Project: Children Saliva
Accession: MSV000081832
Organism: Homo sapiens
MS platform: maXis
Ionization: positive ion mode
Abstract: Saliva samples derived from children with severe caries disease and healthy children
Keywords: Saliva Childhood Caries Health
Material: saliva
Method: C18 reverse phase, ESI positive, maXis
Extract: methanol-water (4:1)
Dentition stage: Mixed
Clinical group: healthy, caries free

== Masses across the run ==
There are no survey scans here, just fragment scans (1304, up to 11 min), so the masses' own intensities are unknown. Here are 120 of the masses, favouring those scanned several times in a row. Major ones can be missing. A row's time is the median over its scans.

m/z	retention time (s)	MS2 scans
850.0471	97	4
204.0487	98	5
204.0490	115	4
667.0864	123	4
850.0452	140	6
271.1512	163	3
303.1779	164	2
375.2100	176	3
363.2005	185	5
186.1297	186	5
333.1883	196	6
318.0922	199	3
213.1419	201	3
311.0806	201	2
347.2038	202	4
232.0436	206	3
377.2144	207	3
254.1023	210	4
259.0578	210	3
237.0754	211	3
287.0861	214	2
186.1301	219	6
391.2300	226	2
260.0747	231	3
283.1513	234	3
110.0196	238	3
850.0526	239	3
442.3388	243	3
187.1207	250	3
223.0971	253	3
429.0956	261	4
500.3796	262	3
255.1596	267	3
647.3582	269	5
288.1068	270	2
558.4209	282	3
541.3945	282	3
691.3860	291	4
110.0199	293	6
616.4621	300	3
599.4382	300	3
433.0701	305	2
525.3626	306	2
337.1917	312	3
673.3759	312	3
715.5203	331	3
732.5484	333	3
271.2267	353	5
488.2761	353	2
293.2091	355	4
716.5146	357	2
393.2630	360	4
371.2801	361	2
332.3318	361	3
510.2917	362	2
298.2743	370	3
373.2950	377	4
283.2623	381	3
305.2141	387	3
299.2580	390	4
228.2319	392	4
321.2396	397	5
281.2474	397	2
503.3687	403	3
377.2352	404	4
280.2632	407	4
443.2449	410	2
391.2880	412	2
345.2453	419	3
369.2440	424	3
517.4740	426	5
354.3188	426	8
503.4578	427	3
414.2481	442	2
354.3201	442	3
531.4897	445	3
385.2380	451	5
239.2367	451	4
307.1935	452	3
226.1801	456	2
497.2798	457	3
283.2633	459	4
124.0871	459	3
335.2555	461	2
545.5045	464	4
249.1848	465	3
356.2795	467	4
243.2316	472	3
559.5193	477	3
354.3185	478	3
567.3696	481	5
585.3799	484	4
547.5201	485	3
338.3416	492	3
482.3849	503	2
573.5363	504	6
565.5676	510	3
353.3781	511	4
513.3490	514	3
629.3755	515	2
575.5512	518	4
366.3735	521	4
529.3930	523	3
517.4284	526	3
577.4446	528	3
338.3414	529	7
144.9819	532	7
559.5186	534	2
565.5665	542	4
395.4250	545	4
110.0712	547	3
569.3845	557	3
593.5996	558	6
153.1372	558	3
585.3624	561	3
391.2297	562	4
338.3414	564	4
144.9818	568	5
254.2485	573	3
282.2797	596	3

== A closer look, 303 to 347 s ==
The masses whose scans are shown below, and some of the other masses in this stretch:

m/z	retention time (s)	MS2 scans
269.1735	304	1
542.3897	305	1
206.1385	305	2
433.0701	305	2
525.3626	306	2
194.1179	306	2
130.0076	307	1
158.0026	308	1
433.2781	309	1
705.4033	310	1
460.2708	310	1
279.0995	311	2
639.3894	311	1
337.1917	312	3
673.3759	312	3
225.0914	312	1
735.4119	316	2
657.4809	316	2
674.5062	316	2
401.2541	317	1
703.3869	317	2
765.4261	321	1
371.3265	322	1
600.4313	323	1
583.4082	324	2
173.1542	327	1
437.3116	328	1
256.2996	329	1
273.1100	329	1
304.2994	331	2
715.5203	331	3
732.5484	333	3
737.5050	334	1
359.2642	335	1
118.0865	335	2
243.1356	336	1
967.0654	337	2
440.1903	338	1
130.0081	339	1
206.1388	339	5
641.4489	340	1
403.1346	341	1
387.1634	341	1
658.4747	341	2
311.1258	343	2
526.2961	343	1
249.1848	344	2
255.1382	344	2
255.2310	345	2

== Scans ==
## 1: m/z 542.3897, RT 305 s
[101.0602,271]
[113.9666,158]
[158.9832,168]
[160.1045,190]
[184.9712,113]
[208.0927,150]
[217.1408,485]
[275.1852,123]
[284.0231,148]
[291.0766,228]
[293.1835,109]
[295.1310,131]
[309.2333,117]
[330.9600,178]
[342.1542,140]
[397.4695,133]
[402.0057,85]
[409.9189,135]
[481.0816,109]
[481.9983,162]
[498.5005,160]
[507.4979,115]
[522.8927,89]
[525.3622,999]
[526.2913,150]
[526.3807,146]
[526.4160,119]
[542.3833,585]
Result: Losses from the precursor: NH3 to 525.3622. Fragments with one fitting formula: 101.0602 C5H9O2+.

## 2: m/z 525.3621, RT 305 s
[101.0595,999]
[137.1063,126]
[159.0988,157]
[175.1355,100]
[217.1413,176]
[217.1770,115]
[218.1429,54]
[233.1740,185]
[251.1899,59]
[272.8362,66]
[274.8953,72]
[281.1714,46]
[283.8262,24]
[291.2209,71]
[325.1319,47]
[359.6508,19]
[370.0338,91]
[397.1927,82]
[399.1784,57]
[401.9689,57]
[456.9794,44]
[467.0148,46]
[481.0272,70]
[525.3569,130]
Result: Tentative composition C26H53O10+. Confidence 0.75.
Structure candidates for C26H52O10 [M+H]+, most likely first: CC(=O)OCCCOCCCOCCCOCCCOCCCOCCCOCCCOCCCO: 17%; none of these: 83%
Peak assignments: 101.0595: C5H9O2+; 233.1740: C12H25O4+; 525.3569: C26H53O10+ precursor

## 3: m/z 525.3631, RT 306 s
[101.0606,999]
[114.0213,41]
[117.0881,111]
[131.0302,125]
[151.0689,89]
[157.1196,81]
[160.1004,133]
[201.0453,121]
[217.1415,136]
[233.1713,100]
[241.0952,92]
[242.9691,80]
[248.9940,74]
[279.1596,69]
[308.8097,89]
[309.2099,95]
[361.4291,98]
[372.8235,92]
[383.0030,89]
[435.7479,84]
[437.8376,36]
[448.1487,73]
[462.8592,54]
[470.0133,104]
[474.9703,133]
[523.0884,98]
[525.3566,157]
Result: Tentative composition C26H53O10+. Confidence 0.80.
Peak assignments: 101.0606: C5H9O2+; 279.1596: C16H23O4+; 525.3566: C26H53O10+ precursor

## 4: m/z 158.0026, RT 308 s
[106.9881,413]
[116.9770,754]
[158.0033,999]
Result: Likely inorganic or metal-containing ion. A better scan would help confirm this. Confidence 0.71.

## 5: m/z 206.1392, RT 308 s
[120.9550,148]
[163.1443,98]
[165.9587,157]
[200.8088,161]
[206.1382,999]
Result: Ion formula C9H20NO4+; adduct and structure open. A better scan would help confirm this.

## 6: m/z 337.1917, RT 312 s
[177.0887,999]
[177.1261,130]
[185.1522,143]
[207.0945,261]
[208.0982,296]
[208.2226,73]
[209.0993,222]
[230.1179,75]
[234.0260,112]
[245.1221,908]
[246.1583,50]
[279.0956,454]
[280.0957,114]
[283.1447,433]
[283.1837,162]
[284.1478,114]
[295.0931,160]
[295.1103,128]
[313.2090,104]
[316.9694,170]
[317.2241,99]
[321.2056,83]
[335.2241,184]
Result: Tentative composition C21H25N2O2+. Much of the strong signal is not assigned to this ion.

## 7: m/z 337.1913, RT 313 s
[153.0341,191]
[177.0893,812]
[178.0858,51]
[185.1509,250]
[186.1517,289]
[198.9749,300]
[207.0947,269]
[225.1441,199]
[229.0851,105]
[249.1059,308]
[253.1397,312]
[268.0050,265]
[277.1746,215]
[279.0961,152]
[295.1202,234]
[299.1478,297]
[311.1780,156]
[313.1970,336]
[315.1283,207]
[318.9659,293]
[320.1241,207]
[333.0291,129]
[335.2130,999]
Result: Tentative composition C21H25N2O2+. Much of the strong signal is not assigned to this ion.

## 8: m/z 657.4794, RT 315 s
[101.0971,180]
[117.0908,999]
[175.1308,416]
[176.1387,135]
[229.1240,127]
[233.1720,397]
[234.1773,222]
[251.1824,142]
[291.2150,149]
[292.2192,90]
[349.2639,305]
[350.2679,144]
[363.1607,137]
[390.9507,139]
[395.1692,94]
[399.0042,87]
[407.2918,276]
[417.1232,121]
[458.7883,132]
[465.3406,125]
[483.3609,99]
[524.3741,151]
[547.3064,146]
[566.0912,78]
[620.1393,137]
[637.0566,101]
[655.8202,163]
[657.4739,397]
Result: Likely PPG (11), CC(O)COC(C)COC(C)COC(C)COC(C)COC(C)COC(C)COC(C)COC(C)COC(C)COC(C)CO (C33H68O12, [M+H]+). Much of the strong signal is not assigned to this ion.

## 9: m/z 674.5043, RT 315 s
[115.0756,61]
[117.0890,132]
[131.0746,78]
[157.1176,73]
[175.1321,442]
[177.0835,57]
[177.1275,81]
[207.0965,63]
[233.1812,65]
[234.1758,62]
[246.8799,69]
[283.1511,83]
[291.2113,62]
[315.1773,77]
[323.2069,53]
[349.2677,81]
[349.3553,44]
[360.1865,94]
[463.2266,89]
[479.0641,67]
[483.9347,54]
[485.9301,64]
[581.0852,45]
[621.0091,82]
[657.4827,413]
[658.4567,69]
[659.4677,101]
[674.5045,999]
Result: Elutes with scan 8, and together they fit one molecule, C33H68O12, as [M+H]+ there and [M+NH4]+ here. The ion is then C33H72NO12+.

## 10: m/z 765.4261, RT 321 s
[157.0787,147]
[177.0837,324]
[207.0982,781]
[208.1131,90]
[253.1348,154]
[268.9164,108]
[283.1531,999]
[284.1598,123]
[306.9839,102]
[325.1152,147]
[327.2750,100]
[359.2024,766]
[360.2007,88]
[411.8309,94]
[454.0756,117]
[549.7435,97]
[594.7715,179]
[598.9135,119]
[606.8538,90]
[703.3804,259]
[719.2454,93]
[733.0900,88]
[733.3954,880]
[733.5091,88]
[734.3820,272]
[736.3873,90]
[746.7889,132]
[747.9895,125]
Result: Losses from the precursor: CH5N to 734.3820, CH4O to 733.3954.

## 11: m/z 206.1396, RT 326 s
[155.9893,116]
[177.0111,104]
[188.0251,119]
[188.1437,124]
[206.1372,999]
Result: Tentative composition C9H20NO4+. A better scan would help confirm this.

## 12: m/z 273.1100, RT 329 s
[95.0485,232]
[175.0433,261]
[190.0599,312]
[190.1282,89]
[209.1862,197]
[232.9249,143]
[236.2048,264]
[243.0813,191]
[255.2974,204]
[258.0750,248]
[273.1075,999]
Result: Ion formula C14H18NaO4+; adduct and structure open. This ion alone may not settle the call.

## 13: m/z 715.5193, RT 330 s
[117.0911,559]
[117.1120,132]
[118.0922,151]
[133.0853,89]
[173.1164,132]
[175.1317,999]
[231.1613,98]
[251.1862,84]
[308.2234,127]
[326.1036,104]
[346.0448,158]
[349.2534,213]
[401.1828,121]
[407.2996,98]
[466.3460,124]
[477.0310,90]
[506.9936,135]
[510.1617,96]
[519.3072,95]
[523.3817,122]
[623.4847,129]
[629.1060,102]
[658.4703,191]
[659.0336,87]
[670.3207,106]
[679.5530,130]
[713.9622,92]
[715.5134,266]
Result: Likely PPG (12), CC(O)COC(C)COC(C)COC(C)COC(C)COC(C)COC(C)COC(C)COC(C)COC(C)COC(C)COC(C)CO (C36H74O13, [M+H]+). Confidence 0.85. Class: Organooxygen compounds.
Structure candidates for C36H74O13 [M+H]+, most likely first: PPG (12), CC(O)COC(C)COC(C)COC(C)COC(C)COC(C)COC(C)COC(C)COC(C)COC(C)COC(C)COC(C)CO: 85%; none of these: 15%
Peak assignments: 117.0911: C6H13O2+; 133.0853: C6H13O3+; 173.1164: C9H17O3+; 175.1317: C9H19O3+; 251.1862: C12H27O5+; 349.2534: C25H33O+; 407.2996: C21H43O7+; 523.3817: C27H55O9+; 715.5134: C36H75O13+ precursor

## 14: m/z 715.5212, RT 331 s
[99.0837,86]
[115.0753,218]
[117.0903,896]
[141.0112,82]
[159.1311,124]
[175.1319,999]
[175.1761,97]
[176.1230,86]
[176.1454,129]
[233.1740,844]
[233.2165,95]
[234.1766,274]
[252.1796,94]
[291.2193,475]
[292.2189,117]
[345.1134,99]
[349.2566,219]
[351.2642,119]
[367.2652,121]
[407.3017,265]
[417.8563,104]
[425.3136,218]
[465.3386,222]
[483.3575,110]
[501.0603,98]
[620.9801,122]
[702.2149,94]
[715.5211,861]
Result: Tentatively PPG (12), CC(O)COC(C)COC(C)COC(C)COC(C)COC(C)COC(C)COC(C)COC(C)COC(C)COC(C)COC(C)CO (C36H74O13, [M+H]+). Confidence 0.69. Class: Organooxygen compounds.
Structure candidates for C36H74O13 [M+H]+, most likely first: PPG (12), CC(O)COC(C)COC(C)COC(C)COC(C)COC(C)COC(C)COC(C)COC(C)COC(C)COC(C)COC(C)CO: 69%; none of these: 31%
Peak assignments: 115.0753: C6H11O2+; 117.0903: C6H13O2+; 175.1319: C9H19O3+; 233.1740: C12H25O4+; 292.2189: C22H28+•; 349.2566: C18H37O6+; 367.2652: C25H35O2+; 407.3017: C21H43O7+; 425.3136: C21H45O8+; 465.3386: C24H49O8+; 715.5211: C36H75O13+ precursor

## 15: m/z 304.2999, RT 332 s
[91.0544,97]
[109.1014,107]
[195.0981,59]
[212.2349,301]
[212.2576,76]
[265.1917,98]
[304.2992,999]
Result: Tentative composition C21H38N+. A better scan would help confirm this.

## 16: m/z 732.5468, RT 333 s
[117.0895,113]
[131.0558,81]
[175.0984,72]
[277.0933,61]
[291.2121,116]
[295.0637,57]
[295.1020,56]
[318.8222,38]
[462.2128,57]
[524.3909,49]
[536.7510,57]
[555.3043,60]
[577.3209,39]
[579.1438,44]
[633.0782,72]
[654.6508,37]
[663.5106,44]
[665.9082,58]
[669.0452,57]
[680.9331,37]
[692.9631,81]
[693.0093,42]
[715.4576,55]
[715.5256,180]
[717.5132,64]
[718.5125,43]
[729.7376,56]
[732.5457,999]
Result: Comes out with scan 13, and together they fit one molecule, C36H74O13, as [M+H]+ there and [M+NH4]+ here. So this ion is probably C36H78NO13+.

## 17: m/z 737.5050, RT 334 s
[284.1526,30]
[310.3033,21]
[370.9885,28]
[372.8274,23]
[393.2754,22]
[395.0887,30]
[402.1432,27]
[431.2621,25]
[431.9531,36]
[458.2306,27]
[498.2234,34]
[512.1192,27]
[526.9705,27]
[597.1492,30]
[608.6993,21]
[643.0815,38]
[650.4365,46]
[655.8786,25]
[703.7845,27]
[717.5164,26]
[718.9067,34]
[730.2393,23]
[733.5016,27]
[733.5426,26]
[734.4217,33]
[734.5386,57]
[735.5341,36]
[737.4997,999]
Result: Elutes with scan 13, and together they fit one molecule, C36H74O13, as [M+H]+ there and [M+Na]+ here. The ion is then C36H74NaO13+.

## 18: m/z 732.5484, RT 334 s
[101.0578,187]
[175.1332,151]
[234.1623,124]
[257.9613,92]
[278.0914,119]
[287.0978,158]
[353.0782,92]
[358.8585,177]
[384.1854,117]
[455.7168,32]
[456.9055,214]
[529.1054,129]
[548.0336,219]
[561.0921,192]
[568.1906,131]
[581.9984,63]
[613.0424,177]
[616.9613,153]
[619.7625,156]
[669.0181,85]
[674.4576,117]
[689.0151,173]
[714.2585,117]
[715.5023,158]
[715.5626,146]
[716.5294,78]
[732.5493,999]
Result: Comes out with scan 13, and the two masses fit one molecule, C36H74O13, as [M+H]+ there and [M+NH4]+ here. That would make the ion C36H78NO13+.

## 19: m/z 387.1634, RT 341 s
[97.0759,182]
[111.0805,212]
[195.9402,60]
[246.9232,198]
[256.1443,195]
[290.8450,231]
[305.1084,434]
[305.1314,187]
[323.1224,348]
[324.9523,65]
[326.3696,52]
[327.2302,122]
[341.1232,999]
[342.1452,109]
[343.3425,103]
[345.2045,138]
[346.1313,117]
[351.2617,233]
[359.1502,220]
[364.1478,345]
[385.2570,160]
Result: Ranked ion formulas (unconfirmed): C20H24FN4OS+, score 0.74. If right, neutral C20H23FN4OS, [M+H]+. If C20H24FN4OS+: assigned ions: 342.1452 C19H21FN3S+, 341.1232 C18H18FN4S+, 323.1224 C19H19N2OS+, 305.1084 C19H17N2S+, 256.1443 C15H18N3O+, 111.0805 C7H11O+, 97.0759 C5H9N2+.

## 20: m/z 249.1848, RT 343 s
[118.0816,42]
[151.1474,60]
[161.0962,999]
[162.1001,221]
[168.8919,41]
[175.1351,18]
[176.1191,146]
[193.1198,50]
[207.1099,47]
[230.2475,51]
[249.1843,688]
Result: Ion C16H25O2+, likely [M+H]+ of C16H24O2; structure open. A better scan would help confirm this. Confidence 0.85.
Peak assignments: 151.1474: C11H19+ (loss of C5H6O2); 161.0962: C11H13O+ (loss of C5H12O); 176.1191: C12H16O+•; 249.1843: C16H25O2+ precursor

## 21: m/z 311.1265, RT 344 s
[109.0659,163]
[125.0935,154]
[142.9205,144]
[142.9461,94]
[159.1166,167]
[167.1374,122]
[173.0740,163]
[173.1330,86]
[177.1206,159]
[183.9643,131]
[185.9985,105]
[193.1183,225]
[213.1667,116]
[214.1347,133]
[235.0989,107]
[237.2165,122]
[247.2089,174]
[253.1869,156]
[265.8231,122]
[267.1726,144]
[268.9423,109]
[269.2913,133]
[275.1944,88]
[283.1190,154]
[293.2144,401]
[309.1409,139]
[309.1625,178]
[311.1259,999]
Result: Fragments with one fitting formula: 173.1330 C13H17+, 159.1166 C12H15+.

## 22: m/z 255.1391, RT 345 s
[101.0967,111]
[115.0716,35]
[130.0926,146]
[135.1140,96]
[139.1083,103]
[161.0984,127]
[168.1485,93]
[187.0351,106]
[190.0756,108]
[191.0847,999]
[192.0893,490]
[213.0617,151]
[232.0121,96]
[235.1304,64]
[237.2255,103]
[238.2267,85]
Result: Tentative composition C17H19O2+. A better scan would help confirm this.

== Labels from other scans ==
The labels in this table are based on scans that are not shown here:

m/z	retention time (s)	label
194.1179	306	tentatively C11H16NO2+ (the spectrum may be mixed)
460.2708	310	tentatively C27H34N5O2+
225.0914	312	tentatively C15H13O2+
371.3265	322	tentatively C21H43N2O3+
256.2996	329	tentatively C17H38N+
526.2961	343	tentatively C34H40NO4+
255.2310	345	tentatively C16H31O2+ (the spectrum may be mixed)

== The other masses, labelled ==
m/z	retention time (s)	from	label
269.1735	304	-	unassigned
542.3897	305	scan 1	unassigned
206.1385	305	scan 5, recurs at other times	probably C9H20NO4+ (perhaps background, or a peak's tail)
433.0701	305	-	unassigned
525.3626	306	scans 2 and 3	tentatively C26H53O10+
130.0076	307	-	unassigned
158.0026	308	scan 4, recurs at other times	probably an inorganic or metal-containing ion (perhaps background, or a peak's tail)
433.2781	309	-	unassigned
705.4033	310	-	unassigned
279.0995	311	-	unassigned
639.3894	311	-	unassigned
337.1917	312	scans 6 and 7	tentatively C21H25N2O2+ (the spectrum may be mixed)
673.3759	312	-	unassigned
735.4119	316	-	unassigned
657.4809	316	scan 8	likely PPG (11), C33H68O12 [M+H]+ (the spectrum may be mixed), usually a lab contaminant
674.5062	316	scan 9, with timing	probably [M+NH4]+ of the molecule that gives 657.4809 (likely PPG (11)), usually a lab contaminant
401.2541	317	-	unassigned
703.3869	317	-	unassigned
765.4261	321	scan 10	unassigned
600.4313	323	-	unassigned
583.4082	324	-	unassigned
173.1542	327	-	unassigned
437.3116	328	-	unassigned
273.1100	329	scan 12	probably C14H18NaO4+
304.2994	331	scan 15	tentatively C21H38N+
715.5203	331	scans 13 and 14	likely PPG (12), C36H74O13 [M+H]+, usually a lab contaminant
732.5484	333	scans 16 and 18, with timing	probably [M+NH4]+ of the molecule that gives 715.5203 (likely PPG (12)), usually a lab contaminant
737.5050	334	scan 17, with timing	probably [M+Na]+ of the molecule that gives 715.5203 (likely PPG (12)), usually a lab contaminant
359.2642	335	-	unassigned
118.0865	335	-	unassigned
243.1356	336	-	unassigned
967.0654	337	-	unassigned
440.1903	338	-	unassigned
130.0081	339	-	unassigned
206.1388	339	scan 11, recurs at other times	tentatively C9H20NO4+ (perhaps background, or a peak's tail)
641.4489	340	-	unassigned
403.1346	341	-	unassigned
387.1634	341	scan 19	unassigned
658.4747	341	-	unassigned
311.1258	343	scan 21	unassigned
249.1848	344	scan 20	probably C16H24O2 [M+H]+
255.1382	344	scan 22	tentatively C17H19O2+

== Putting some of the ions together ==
- At 316 s, 2 masses probably come from one molecule, likely PPG (11) (C33H68O12), usually a lab contaminant: 657.4809 [M+H]+ and 674.5062 [M+NH4]+.
- At 331 s, 3 masses probably come from one molecule, likely PPG (12) (C36H74O13), usually a lab contaminant: 715.5203 [M+H]+, 737.5050 [M+Na]+ and 732.5484 [M+NH4]+.